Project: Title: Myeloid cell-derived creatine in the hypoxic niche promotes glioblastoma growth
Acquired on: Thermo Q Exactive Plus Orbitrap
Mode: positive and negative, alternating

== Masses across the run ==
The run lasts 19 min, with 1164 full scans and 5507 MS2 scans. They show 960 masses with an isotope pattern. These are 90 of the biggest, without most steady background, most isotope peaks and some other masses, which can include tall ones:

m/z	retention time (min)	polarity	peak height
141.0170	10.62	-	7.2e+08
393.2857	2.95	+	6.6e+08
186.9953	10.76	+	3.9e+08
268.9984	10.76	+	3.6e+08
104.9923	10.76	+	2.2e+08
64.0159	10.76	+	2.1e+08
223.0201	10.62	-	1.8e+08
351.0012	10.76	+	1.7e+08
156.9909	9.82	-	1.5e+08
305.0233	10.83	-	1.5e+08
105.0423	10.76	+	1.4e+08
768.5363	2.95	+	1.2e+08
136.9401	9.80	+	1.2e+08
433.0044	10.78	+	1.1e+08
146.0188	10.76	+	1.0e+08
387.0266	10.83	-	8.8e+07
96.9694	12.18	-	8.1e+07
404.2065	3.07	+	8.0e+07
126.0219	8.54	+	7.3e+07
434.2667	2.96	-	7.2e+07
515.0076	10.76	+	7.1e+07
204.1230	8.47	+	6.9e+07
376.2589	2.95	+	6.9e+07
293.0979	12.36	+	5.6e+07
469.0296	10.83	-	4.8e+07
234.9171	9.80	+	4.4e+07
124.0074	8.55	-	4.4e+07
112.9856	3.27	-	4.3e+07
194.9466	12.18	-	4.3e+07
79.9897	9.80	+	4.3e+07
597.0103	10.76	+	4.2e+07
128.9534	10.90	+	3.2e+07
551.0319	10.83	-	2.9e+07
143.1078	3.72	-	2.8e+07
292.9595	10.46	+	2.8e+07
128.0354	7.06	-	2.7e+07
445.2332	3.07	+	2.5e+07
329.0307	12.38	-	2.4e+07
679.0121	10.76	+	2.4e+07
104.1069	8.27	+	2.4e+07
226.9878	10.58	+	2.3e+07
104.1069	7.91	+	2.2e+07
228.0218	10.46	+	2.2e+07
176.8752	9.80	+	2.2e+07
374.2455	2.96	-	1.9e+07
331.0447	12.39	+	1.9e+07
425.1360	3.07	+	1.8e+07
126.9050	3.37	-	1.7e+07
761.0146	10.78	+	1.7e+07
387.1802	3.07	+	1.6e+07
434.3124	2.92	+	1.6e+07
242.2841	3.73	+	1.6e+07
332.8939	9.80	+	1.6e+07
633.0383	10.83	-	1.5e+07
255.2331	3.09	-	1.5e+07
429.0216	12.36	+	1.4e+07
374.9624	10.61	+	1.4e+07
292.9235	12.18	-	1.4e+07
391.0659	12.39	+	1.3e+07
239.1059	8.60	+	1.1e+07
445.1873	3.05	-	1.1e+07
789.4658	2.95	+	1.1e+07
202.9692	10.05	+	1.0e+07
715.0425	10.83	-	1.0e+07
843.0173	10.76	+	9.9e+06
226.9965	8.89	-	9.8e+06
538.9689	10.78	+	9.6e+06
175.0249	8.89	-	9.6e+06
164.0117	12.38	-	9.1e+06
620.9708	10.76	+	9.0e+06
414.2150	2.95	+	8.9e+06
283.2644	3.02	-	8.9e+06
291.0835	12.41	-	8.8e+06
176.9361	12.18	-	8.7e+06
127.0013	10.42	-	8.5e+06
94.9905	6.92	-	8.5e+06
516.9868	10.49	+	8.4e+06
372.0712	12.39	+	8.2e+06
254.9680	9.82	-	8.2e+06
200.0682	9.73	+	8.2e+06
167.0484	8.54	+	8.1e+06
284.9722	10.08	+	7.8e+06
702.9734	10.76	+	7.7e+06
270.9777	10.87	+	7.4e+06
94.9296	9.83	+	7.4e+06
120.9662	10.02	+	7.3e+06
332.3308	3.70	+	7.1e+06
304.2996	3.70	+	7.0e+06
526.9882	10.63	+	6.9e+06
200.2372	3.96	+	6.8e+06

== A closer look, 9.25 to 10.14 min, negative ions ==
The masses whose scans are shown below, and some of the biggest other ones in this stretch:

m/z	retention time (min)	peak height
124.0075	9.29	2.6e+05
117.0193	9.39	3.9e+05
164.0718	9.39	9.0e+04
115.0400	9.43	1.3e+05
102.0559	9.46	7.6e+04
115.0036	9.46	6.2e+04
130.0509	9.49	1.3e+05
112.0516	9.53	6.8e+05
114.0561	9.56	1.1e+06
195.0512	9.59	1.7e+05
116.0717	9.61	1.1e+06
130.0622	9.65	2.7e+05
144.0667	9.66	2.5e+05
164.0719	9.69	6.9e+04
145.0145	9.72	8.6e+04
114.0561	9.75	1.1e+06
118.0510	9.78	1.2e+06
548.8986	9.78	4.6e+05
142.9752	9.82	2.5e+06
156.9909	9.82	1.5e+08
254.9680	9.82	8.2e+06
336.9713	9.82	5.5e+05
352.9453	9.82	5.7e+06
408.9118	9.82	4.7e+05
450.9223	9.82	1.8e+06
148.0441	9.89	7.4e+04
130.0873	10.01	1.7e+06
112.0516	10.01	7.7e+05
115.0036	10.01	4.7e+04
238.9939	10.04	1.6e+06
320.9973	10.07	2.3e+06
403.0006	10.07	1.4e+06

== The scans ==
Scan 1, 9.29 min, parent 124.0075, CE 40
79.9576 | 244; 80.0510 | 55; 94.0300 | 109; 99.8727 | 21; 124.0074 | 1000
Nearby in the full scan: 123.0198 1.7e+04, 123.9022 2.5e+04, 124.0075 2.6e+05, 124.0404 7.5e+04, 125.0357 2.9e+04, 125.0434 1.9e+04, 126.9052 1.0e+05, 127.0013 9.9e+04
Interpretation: [M-H]- of C2H7NO3S; best candidate, uncertain: Taurine, NCCS(=O)(=O)O.
Candidates for C2H7NO3S [M-H]-, with the chance of each:
- Taurine, NCCS(=O)(=O)O, p=50%
- dimethylsulfamic acid, CN(C)S(=O)(=O)O, p=4%
- something else, p=46%

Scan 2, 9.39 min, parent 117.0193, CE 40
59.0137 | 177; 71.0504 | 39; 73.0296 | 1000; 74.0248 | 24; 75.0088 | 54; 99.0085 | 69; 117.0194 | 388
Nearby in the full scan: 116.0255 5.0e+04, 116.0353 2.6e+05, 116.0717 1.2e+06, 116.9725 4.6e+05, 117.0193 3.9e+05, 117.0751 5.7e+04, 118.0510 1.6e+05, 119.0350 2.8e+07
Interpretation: The ion is C4H5O4-.
Assigned peaks:
- 59.0137 C2H3O2-
- 73.0296 C3H5O2-
- 75.0088 C2H3O3-
- 99.0085 C4H3O3-
- 117.0194 precursor

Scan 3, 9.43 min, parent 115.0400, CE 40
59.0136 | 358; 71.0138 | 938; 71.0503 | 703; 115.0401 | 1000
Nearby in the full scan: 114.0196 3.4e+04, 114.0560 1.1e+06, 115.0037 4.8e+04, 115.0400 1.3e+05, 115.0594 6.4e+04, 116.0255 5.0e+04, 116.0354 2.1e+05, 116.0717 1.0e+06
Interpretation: Ion C5H7O3-, likely [M-H]- of C5H8O3; structure open.
Candidates for C5H8O3 [M-H]-, with the chance of each:
- 5-oxopentanoate, O=CCCCC(=O)O, p=18%
- something else, p=82%
Assigned peaks:
- 59.0136 C2H3O2-
- 71.0138 C3H3O2-
- 71.0503 C4H7O-
- 115.0401 precursor

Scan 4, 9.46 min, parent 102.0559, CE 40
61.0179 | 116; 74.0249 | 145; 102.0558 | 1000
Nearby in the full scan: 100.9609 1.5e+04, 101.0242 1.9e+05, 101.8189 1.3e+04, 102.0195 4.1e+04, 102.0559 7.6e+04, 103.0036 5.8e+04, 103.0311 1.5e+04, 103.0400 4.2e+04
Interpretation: Best ion formula, uncertain: C4H8NO2-. A better scan would help confirm this.
Assigned peaks:
- 74.0249 C2H4NO2-
- 102.0558 precursor

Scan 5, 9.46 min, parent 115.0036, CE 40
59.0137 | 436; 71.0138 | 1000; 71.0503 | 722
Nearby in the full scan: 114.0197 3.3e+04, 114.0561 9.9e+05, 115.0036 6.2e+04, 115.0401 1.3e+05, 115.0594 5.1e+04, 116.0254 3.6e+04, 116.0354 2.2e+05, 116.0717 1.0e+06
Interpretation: Tentatively Fumaric acid, O=C(O)C=CC(=O)O or a related isomer (C4H4O4, [M-H]-). The spectrum may be mixed.
Candidates for C4H4O4 [M-H]-, with the chance of each:
- Fumaric acid, O=C(O)C=CC(=O)O, p=33%
- something else, p=67%
Assigned peaks:
- 59.0137 C2H3O2-
- 71.0138 C3H3O2-

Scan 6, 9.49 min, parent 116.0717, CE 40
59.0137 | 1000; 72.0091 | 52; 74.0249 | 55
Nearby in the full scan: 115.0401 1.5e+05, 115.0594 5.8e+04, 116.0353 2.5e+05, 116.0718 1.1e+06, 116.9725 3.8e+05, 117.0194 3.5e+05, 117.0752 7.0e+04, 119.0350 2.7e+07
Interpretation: The ion is C5H10NO2-.
Assigned peaks:
- 59.0137 C2H3O2-
- 72.0091 C2H2NO2-
- 74.0249 C2H4NO2-

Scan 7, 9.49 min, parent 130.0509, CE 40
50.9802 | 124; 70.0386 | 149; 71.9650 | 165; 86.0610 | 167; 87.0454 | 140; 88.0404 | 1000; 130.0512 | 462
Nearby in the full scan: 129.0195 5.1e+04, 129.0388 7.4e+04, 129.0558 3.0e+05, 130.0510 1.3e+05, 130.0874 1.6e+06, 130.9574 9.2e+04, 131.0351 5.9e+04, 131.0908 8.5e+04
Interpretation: The ion is C5H8NO3-.
Assigned peaks:
- 86.0610 C4H8NO-
- 87.0454 C4H7O2-
- 88.0404 C3H6NO2-
- 130.0512 precursor

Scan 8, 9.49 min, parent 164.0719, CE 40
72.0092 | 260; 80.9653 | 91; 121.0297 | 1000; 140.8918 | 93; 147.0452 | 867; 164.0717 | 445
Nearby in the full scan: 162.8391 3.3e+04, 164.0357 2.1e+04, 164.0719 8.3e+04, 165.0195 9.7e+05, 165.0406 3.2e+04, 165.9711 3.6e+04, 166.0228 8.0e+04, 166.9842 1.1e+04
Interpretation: [M-H]- of C9H11NO2; probably Phenylalanine, NC(Cc1ccccc1)C(=O)O or a near isomer.
Candidates for C9H11NO2 [M-H]-, with the chance of each:
- Phenylalanine, NC(Cc1ccccc1)C(=O)O, p=47%
- something else, p=53%
Assigned peaks:
- 72.0092 C2H2NO2-
- 121.0297 C7H5O2-
- 147.0452 C9H7O2-
- 164.0717 precursor

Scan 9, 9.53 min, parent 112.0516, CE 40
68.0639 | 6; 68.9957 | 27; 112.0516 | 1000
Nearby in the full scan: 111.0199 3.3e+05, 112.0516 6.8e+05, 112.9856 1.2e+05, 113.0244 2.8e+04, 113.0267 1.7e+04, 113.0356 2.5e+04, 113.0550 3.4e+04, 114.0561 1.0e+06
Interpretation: Best ion formula, uncertain: C4H6N3O-. A better scan would help confirm this.

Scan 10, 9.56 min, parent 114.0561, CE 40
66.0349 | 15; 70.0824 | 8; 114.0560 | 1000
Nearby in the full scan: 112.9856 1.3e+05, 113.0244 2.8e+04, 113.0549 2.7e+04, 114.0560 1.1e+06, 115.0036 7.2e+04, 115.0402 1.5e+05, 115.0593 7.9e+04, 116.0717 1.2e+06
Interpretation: Ion C5H8NO2-, likely [M-H]- of C5H9NO2; structure open. A better scan would help confirm this.
Candidates for C5H9NO2 [M-H]-, with the chance of each:
- N-Methyldiacetamide, CC(=O)N(C)C(C)=O, p=12%
- 2-(prop-1-en-2-ylamino)acetic acid, C=C(C)NCC(=O)O, p=8%
- N-hydroxy-N-prop-1-en-2-ylacetamide, C=C(C)N(O)C(C)=O, p=3%
- N-(2-oxopropyl)acetamide, CC(=O)CNC(C)=O, p=3%
- something else, p=74%
Assigned peaks:
- 66.0349 C4H4N-
- 114.0560 precursor

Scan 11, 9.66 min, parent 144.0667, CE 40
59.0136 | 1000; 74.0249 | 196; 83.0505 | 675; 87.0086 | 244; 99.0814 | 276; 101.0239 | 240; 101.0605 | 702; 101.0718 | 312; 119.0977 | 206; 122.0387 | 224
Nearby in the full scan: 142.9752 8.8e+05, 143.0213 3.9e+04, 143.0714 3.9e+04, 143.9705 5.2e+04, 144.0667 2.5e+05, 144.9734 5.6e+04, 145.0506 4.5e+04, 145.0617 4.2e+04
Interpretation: Ion C6H10NO3-, likely [M-H]- of C6H11NO3; structure open.
Assigned peaks:
- 59.0136 C2H3O2-
- 74.0249 C2H4NO2-
- 83.0505 C5H7O-
- 87.0086 C3H3O3-
- 101.0239 C4H5O3-
- 101.0605 C5H9O2-

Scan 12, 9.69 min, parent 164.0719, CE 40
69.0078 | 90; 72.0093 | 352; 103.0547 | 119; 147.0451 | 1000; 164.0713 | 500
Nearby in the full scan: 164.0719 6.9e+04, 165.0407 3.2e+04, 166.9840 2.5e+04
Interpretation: [M-H]- of C9H11NO2; best candidate, uncertain: Phenylalanine, NC(Cc1ccccc1)C(=O)O. Class: Carboxylic acids and derivatives.
Candidates for C9H11NO2 [M-H]-, with the chance of each:
- Phenylalanine, NC(Cc1ccccc1)C(=O)O, p=66%
- something else, p=34%
Assigned peaks:
- 72.0093 C2H2NO2-
- 103.0547 C8H7-
- 147.0451 C9H7O2-
- 164.0713 precursor

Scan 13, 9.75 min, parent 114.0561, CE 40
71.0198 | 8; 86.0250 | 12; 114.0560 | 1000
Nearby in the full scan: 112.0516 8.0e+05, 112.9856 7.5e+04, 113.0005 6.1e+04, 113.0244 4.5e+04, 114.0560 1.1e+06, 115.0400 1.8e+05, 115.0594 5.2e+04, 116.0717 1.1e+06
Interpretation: The ion is C5H8NO2-. A better scan would help confirm this.
Assigned peaks:
- 86.0250 C3H4NO2-
- 114.0560 precursor

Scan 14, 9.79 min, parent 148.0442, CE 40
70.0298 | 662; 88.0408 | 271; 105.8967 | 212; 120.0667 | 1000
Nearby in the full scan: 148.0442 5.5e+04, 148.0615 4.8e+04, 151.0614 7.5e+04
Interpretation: The ion is C5H10NO2S-.

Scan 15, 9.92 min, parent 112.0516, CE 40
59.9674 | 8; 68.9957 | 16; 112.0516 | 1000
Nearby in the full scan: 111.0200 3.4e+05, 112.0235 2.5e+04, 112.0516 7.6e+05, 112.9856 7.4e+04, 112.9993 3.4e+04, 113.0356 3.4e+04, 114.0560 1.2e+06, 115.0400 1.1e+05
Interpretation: Best ion formula, uncertain: C4H6N3O-. A better scan would help confirm this.

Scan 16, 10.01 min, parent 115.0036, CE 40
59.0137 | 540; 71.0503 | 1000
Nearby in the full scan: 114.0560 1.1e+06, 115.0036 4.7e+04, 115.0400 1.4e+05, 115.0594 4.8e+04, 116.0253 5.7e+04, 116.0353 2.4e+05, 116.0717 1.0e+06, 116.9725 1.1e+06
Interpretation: Best ion formula, uncertain: C4H3O4-. The spectrum may be mixed.

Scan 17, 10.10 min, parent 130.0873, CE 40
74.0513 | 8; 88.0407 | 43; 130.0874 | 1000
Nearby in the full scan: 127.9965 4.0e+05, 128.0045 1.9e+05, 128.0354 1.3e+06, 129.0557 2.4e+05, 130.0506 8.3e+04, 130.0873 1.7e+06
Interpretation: The ion is C6H12NO2-. A better scan would help confirm this.
Assigned peaks:
- 88.0407 C3H6NO2-
- 130.0874 precursor

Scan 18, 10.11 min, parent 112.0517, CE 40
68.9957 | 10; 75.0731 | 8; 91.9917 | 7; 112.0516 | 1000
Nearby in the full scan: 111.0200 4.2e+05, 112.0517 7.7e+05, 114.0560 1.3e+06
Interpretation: Best ion formula, uncertain: C4H6N3O-.

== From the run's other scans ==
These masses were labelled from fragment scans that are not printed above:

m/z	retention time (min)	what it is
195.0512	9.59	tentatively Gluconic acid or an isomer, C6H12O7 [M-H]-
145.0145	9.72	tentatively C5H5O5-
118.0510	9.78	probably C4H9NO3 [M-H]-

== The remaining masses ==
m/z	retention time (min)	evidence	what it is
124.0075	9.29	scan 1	tentatively Taurine, C2H7NO3S [M-H]-
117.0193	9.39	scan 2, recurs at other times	C4H5O4- (perhaps background, or a peak's tail)
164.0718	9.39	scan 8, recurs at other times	likely Phenylalanine or an isomer, C9H11NO2 [M-H]- (perhaps background, or a peak's tail)
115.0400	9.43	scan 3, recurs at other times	probably C5H8O3 [M-H]- (perhaps background, or a peak's tail)
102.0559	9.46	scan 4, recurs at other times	tentatively C4H8NO2- (perhaps background, or a peak's tail)
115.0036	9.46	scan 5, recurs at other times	tentatively Fumaric acid or an isomer, C4H4O4 [M-H]- (the spectrum may be mixed) (perhaps background, or a peak's tail)
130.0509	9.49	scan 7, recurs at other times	C5H8NO3- (perhaps background, or a peak's tail)
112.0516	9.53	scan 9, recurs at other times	tentatively C4H6N3O- (perhaps background, or a peak's tail)
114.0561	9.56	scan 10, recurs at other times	probably C5H9NO2 [M-H]- (perhaps background, or a peak's tail)
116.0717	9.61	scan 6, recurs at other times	C5H10NO2- (perhaps background, or a peak's tail)
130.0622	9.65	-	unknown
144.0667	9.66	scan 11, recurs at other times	probably C6H11NO3 [M-H]- (perhaps background, or a peak's tail)
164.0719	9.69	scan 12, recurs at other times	tentatively Phenylalanine, C9H11NO2 [M-H]- (perhaps background, or a peak's tail)
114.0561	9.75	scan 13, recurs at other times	probably C5H8NO2- (perhaps background, or a peak's tail)
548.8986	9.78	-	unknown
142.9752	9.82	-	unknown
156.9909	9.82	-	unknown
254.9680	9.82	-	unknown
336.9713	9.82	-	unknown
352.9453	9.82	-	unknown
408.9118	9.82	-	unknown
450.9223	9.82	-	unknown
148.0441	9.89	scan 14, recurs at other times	probably C5H10NO2S- (perhaps background, or a peak's tail)
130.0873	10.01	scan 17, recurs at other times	probably C6H12NO2- (perhaps background, or a peak's tail)
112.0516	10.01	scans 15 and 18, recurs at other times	tentatively C4H6N3O- (perhaps background, or a peak's tail)
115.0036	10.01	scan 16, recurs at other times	tentatively C4H3O4- (the spectrum may be mixed) (perhaps background, or a peak's tail)
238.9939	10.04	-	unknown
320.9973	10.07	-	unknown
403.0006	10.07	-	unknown